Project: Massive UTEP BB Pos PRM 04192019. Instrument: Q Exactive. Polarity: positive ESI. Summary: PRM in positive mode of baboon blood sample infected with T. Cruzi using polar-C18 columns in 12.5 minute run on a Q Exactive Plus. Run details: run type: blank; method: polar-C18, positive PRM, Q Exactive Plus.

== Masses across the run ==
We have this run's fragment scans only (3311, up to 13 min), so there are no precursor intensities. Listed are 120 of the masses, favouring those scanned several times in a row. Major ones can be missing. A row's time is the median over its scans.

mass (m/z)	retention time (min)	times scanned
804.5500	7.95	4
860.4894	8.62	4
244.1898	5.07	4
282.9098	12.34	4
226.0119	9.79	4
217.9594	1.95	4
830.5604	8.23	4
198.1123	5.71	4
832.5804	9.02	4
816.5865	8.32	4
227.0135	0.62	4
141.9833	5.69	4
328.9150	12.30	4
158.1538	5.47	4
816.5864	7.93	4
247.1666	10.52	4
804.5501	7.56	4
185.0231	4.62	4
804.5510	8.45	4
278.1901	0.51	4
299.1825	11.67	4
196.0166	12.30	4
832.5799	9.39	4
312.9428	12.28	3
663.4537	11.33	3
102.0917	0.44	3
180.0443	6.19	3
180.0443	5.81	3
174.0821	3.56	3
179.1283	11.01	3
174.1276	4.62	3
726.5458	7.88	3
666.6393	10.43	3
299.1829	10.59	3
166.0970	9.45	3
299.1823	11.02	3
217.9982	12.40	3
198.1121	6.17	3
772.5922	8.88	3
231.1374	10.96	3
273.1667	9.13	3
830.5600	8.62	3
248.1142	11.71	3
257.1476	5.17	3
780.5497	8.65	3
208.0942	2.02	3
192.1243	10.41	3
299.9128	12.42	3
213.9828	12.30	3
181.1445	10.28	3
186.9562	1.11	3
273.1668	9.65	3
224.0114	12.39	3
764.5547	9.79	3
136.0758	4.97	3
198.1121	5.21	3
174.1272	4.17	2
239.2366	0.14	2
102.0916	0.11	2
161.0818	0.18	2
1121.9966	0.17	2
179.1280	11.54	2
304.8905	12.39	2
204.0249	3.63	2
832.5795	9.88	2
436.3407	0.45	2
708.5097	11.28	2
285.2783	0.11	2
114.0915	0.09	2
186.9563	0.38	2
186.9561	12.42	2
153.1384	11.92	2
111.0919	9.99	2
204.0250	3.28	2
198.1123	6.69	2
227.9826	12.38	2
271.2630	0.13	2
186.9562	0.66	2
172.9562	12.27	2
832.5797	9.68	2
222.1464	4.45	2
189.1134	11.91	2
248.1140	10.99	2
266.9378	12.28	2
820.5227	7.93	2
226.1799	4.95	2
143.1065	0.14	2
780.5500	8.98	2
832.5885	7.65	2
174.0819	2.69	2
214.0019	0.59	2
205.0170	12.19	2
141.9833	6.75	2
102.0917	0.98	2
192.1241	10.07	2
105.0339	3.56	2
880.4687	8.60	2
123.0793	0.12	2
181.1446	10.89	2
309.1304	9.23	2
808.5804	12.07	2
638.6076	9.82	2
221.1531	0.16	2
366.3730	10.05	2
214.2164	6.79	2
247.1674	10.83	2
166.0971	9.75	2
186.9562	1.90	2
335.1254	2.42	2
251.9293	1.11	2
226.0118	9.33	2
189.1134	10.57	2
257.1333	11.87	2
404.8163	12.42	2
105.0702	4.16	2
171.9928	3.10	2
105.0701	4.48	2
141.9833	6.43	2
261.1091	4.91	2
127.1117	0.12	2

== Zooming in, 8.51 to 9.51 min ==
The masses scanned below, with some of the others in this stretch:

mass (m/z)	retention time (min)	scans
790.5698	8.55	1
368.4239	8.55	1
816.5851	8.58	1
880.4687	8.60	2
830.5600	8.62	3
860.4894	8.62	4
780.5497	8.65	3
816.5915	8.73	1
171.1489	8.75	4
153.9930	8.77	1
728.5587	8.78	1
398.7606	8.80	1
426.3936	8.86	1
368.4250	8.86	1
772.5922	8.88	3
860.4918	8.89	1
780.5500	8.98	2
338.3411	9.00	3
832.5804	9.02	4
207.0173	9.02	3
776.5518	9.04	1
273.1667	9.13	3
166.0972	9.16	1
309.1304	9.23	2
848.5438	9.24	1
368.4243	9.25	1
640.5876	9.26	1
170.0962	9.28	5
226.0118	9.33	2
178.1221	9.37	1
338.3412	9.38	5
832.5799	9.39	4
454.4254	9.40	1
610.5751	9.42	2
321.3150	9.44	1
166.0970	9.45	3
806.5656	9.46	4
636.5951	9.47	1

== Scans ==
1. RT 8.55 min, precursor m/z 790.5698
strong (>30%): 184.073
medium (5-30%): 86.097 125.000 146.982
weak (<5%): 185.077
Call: Best ion formula, uncertain: C44H82NNaO7P+.
Assigned peaks: 146.982 C2H5NaO4P+; 86.097 C5H12N+

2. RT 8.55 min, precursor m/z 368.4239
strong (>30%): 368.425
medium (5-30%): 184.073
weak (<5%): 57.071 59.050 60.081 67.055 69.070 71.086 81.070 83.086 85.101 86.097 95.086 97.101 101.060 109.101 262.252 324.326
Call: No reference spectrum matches. No formula scored well. Low-mass fragments fit 109.101 C8H13+, 97.101 C7H13+, 95.086 C7H11+, 86.097 C5H12N+, 85.101 C6H13+, 83.086 C6H11+, 81.070 C6H9+, 71.086 C5H11+, 69.070 C5H9+, 67.055 C5H7+, 60.081 C3H10N+, 59.050 C3H7O+, 57.071 C4H9+.

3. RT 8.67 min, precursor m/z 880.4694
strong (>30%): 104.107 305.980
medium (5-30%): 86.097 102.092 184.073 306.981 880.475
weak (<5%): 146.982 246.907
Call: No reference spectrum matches. No formula scored well. Low-mass fragments fit 104.107 C5H14NO+, 86.097 C5H12N+.

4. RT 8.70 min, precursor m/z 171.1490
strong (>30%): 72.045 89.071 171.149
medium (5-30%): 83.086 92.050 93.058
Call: [M+H]+ of C9H18N2O; best candidate, uncertain: 3-Cyclohexyl-1,1-dimethylurea, CN(C)C(=O)NC1CCCCC1.
Assigned peaks: 171.149 C9H19N2O+ (precursor); 93.058 C6H7N+•; 92.050 C6H6N+; 89.071 C3H9N2O+; 83.086 C6H11+; 72.045 C3H6NO+
Structure candidates for C9H18N2O [M+H]+, most likely first: 3-Cyclohexyl-1,1-dimethylurea, CN(C)C(=O)NC1CCCCC1, p=0.54; other, p=0.46

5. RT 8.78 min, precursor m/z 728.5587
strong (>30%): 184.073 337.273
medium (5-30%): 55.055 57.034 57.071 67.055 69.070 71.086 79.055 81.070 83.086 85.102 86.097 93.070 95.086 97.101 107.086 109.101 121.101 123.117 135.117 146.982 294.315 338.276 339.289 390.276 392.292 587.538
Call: Ion formula C41H79NO7P+; adduct and structure open.
Assigned peaks: 587.538 C39H71O3+; 392.292 C20H43NO4P+; 390.276 C20H41NO4P+; 339.289 C21H39O3+; 337.273 C21H37O3+; 294.315 C20H40N+; 184.073 C5H15NO4P+; 135.117 C10H15+; 123.117 C9H15+; 121.101 C9H13+; 109.101 C8H13+; 107.086 C8H11+; 97.101 C7H13+; 95.086 C7H11+; 93.070 C7H9+; 86.097 C5H12N+; 85.102 C6H13+; 83.086 C6H11+; 81.070 C6H9+; 79.055 C6H7+; 71.086 C5H11+; 69.070 C5H9+; 67.055 C5H7+; 57.071 C4H9+; 57.034 C3H5O+; 55.055 C4H7+

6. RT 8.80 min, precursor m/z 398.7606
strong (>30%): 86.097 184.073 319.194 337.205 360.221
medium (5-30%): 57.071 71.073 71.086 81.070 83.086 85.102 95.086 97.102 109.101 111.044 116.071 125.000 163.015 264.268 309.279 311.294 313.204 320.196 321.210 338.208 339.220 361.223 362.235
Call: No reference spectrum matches. No formula scored well. Low-mass fragments fit 116.071 C5H10NO2+, 109.101 C8H13+, 97.102 C7H13+, 95.086 C7H11+, 86.097 C5H12N+, 85.102 C6H13+, 83.086 C6H11+, 81.070 C6H9+, 71.086 C5H11+, 57.071 C4H9+.

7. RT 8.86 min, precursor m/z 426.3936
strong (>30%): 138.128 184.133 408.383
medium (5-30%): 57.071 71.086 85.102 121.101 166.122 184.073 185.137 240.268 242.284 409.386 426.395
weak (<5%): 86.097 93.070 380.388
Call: Ion C26H52NO3+, likely [M+H]+ of C26H51NO3; structure open.
Assigned peaks: 426.395 C26H52NO3+ (precursor); 408.383 C26H50NO2+; 380.388 C25H50NO+; 242.284 C16H36N+; 240.268 C16H34N+; 184.133 C10H18NO2+; 166.122 C10H16NO+; 138.128 C9H16N+; 121.101 C9H13+; 93.070 C7H9+; 86.097 C5H12N+; 85.102 C6H13+; 71.086 C5H11+; 57.071 C4H9+
Structure candidates for C26H51NO3 [M+H]+, most likely first: CCCCCCCCCCCCCCCCNC(=O)CCCCCCCCC(=O)O (in silico), p=0.20; other, p=0.80

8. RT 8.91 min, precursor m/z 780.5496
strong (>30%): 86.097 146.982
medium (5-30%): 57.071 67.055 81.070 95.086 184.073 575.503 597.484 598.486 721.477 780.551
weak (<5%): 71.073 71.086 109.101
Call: Ion C42H80NNaO8P+, likely [M+Na]+ of C42H80NO8P; structure open.
Assigned peaks: 780.551 C42H80NNaO8P+ (precursor); 721.477 C39H71NaO8P+; 146.982 C2H5NaO4P+; 109.101 C8H13+; 95.086 C7H11+; 86.097 C5H12N+; 81.070 C6H9+; 71.086 C5H11+; 67.055 C5H7+; 57.071 C4H9+

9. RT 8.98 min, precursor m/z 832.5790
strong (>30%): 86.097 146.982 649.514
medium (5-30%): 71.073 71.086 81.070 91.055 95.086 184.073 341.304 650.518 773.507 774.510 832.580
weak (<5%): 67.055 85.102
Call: Ion C46H84NNaO8P+, likely [M+Na]+ of C46H84NO8P; structure open.
Assigned peaks: 832.580 C46H84NNaO8P+ (precursor); 773.507 C43H75NaO8P+; 341.304 C21H41O3+; 146.982 C2H5NaO4P+; 95.086 C7H11+; 91.055 C7H7+; 86.097 C5H12N+; 85.102 C6H13+; 81.070 C6H9+; 71.086 C5H11+; 67.055 C5H7+

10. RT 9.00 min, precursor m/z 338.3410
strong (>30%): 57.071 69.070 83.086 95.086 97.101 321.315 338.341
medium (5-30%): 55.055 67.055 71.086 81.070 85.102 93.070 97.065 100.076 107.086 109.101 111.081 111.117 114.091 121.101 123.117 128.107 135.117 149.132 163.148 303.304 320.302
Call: Ion C22H44NO+, likely [M+H]+ of C22H43NO; structure open.
Assigned peaks: 338.341 C22H44NO+ (precursor); 321.315 C22H41O+; 303.304 C22H39+; 163.148 C12H19+; 149.132 C11H17+; 135.117 C10H15+; 128.107 C7H14NO+; 123.117 C9H15+; 121.101 C9H13+; 114.091 C6H12NO+; 111.117 C8H15+; 111.081 C7H11O+; 109.101 C8H13+; 107.086 C8H11+; 100.076 C5H10NO+; 97.101 C7H13+; 97.065 C6H9O+; 95.086 C7H11+; 93.070 C7H9+; 85.102 C6H13+; 83.086 C6H11+; 81.070 C6H9+; 71.086 C5H11+; 69.070 C5H9+; 67.055 C5H7+; 57.071 C4H9+; 55.055 C4H7+

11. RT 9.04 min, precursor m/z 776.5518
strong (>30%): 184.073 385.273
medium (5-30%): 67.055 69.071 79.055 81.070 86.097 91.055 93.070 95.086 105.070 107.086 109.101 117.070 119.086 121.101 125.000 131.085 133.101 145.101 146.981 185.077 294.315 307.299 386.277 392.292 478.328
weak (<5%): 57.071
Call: Ion formula C45H79NO7P+; adduct and structure open. Class: Glycerophospholipids.
Assigned peaks: 478.328 C24H49NO6P+; 392.292 C20H43NO4P+; 307.299 C21H39O+; 294.315 C20H40N+; 184.073 C5H15NO4P+; 145.101 C11H13+; 133.101 C10H13+; 131.085 C10H11+; 125.000 C2H6O4P+; 121.101 C9H13+; 119.086 C9H11+; 117.070 C9H9+; 109.101 C8H13+; 107.086 C8H11+; 105.070 C8H9+; 95.086 C7H11+; 93.070 C7H9+; 91.055 C7H7+; 86.097 C5H12N+; 81.070 C6H9+; 79.055 C6H7+; 69.071 C5H9+; 67.055 C5H7+; 57.071 C4H9+

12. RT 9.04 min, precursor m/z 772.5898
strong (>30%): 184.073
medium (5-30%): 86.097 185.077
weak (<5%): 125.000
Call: Ion C43H83NO8P+, likely [M+H]+ of C43H82NO8P; structure open. Class: Glycerophospholipids.
Assigned peaks: 184.073 C5H15NO4P+; 125.000 C2H6O4P+; 86.097 C5H12N+

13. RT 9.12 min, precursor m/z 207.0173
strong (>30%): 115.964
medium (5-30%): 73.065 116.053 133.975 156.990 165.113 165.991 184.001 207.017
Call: Likely inorganic or metal-containing ion. This scan alone may not settle the call.

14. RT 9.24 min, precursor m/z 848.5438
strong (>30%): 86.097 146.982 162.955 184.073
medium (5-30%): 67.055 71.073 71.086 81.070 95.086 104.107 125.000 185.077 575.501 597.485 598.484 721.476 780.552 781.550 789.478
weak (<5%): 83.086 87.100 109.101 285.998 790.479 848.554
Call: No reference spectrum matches. No formula scored well. Low-mass fragments fit 104.107 C5H14NO+, 95.086 C7H11+, 86.097 C5H12N+, 81.070 C6H9+, 71.086 C5H11+, 67.055 C5H7+.

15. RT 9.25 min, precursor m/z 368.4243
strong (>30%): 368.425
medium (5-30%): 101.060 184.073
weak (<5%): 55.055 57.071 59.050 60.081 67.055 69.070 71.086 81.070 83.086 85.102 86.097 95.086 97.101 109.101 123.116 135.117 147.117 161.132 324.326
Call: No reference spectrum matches. No formula scored well. Low-mass fragments fit 161.132 C12H17+, 147.117 C11H15+, 135.117 C10H15+, 123.116 C9H15+, 109.101 C8H13+, 97.101 C7H13+, 95.086 C7H11+, 86.097 C5H12N+, 85.102 C6H13+, 83.086 C6H11+, 81.070 C6H9+, 71.086 C5H11+, 69.070 C5H9+, 67.055 C5H7+, 60.081 C3H10N+, 59.050 C3H7O+, 57.071 C4H9+, 55.055 C4H7+.

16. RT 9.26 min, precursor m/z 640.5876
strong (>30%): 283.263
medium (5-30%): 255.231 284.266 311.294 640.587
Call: Best ion formula, uncertain: C39H78NO5+.
Assigned peaks: 640.587 C39H78NO5+ (precursor); 311.294 C20H39O2+; 283.263 C18H35O2+; 255.231 C16H31O2+

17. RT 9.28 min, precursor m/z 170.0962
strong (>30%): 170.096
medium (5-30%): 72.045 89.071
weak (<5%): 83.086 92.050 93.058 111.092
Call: Ion formula C12H12N+; adduct and structure open.

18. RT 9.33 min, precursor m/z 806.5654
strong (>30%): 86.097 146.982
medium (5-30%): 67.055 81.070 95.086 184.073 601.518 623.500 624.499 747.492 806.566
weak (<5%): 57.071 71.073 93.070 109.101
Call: Ion C44H82NNaO8P+, likely [M+Na]+ of C44H82NO8P; structure open. Class: Glycerophospholipids.
Assigned peaks: 806.566 C44H82NNaO8P+ (precursor); 747.492 C41H73NaO8P+; 146.982 C2H5NaO4P+; 109.101 C8H13+; 95.086 C7H11+; 93.070 C7H9+; 86.097 C5H12N+; 81.070 C6H9+; 67.055 C5H7+; 57.071 C4H9+

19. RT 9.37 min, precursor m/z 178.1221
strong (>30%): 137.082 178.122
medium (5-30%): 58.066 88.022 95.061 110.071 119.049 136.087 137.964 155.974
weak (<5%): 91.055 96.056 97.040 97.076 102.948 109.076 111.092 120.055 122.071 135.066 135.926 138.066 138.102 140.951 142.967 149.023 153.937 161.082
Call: Ion formula C11H16NO+; adduct and structure open. This scan alone may not settle the call.

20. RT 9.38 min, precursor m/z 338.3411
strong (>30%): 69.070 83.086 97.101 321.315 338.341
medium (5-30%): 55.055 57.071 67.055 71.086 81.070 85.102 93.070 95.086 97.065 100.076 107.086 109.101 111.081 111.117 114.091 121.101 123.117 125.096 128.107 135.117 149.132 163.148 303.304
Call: FA 22:1 amide, C22H43NO, [M+H]+ (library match).
Assigned peaks: 338.341 C22H44NO+ (precursor); 321.315 C22H41O+; 303.304 C22H39+; 163.148 C12H19+; 149.132 C11H17+; 135.117 C10H15+; 128.107 C7H14NO+; 125.096 C8H13O+; 123.117 C9H15+; 121.101 C9H13+; 114.091 C6H12NO+; 111.117 C8H15+; 111.081 C7H11O+; 109.101 C8H13+; 107.086 C8H11+; 100.076 C5H10NO+; 97.101 C7H13+; 97.065 C6H9O+; 95.086 C7H11+; 93.070 C7H9+; 85.102 C6H13+; 83.086 C6H11+; 81.070 C6H9+; 71.086 C5H11+; 69.070 C5H9+; 67.055 C5H7+; 57.071 C4H9+; 55.055 C4H7+

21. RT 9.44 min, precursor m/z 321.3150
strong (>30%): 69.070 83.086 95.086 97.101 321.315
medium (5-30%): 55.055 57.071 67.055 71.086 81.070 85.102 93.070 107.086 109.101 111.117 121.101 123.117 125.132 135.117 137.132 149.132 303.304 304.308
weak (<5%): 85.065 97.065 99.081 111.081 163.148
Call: Ion formula C22H41O+; adduct and structure open.
Assigned peaks: 321.315 C22H41O+ (precursor); 303.304 C22H39+; 163.148 C12H19+; 149.132 C11H17+; 137.132 C10H17+; 135.117 C10H15+; 125.132 C9H17+; 123.117 C9H15+; 121.101 C9H13+; 111.117 C8H15+; 111.081 C7H11O+; 109.101 C8H13+; 107.086 C8H11+; 99.081 C6H11O+; 97.101 C7H13+; 97.065 C6H9O+; 95.086 C7H11+; 93.070 C7H9+; 85.102 C6H13+; 85.065 C5H9O+; 83.086 C6H11+; 81.070 C6H9+; 71.086 C5H11+; 69.070 C5H9+; 67.055 C5H7+; 57.071 C4H9+; 55.055 C4H7+

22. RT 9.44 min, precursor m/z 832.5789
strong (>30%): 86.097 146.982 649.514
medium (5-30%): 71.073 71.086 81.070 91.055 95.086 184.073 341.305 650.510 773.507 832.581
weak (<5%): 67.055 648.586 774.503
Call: Ion C46H84NNaO8P+, likely [M+Na]+ of C46H84NO8P; structure open.
Assigned peaks: 832.581 C46H84NNaO8P+ (precursor); 774.503 C42H74NNaO8P+; 773.507 C43H75NaO8P+; 341.305 C21H41O3+; 146.982 C2H5NaO4P+; 95.086 C7H11+; 91.055 C7H7+; 86.097 C5H12N+; 81.070 C6H9+; 71.086 C5H11+; 67.055 C5H7+

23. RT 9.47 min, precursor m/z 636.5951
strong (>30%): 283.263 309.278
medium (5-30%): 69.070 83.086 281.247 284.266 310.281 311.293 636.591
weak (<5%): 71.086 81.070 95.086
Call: Ion C40H78NO4+, likely [M]+ of C40H78NO4; structure open. Class: Fatty Acyls.
Assigned peaks: 636.591 C40H78NO4+ (precursor); 311.293 C20H39O2+; 309.278 C20H37O2+; 283.263 C18H35O2+; 281.247 C18H33O2+; 95.086 C7H11+; 83.086 C6H11+; 81.070 C6H9+; 71.086 C5H11+; 69.070 C5H9+
Structure candidates for C40H78NO4 [M]+, most likely first: CCCCCCCCC=CCCCCCCCC(=O)OCC[N+](C)(C)CCOC(=O)CCCCCCCCCCCCCCC (in silico), p=0.21; other, p=0.79

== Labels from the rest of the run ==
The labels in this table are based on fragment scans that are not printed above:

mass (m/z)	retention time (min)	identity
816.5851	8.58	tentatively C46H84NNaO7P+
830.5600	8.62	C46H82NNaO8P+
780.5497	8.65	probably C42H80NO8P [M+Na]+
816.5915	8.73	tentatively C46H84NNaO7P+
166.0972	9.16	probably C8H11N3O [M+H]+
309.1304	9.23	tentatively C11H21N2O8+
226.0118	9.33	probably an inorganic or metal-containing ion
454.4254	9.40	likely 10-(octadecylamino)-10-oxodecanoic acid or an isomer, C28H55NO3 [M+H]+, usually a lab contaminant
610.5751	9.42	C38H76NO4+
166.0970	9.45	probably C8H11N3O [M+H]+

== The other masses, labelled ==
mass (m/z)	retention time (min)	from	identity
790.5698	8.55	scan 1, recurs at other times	tentatively C44H82NNaO7P+ (perhaps background, or a peak's tail)
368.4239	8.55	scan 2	unknown
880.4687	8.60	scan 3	unknown
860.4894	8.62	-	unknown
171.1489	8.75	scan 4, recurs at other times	tentatively 3-Cyclohexyl-1,1-dimethylurea, C9H18N2O [M+H]+ (perhaps background, or a peak's tail)
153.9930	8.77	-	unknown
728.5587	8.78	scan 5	C41H79NO7P+
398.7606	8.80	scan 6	unknown
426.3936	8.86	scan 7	probably C26H51NO3 [M+H]+
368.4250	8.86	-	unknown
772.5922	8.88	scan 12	probably C43H82NO8P [M+H]+
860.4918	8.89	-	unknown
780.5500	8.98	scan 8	probably C42H80NO8P [M+Na]+
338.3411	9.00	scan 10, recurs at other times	probably C22H43NO [M+H]+ (perhaps background, or a peak's tail)
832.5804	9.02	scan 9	probably C46H84NO8P [M+Na]+
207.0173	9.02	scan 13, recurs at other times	probably an inorganic or metal-containing ion (perhaps background, or a peak's tail)
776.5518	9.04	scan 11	C45H79NO7P+
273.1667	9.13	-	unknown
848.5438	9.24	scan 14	unknown
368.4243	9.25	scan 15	unknown
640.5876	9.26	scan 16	tentatively C39H78NO5+
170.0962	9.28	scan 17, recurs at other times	probably C12H12N+ (perhaps background, or a peak's tail)
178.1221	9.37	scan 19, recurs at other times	probably C11H16NO+ (perhaps background, or a peak's tail)
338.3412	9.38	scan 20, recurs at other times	putatively FA 22:1 amide, C22H43NO [M+H]+, usually a lab contaminant (perhaps background, or a peak's tail)
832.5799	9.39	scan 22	probably C46H84NO8P [M+Na]+
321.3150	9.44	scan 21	C22H41O+
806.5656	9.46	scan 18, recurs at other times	probably C44H82NO8P [M+Na]+ (perhaps background, or a peak's tail)
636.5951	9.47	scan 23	probably C40H78NO4 [M]+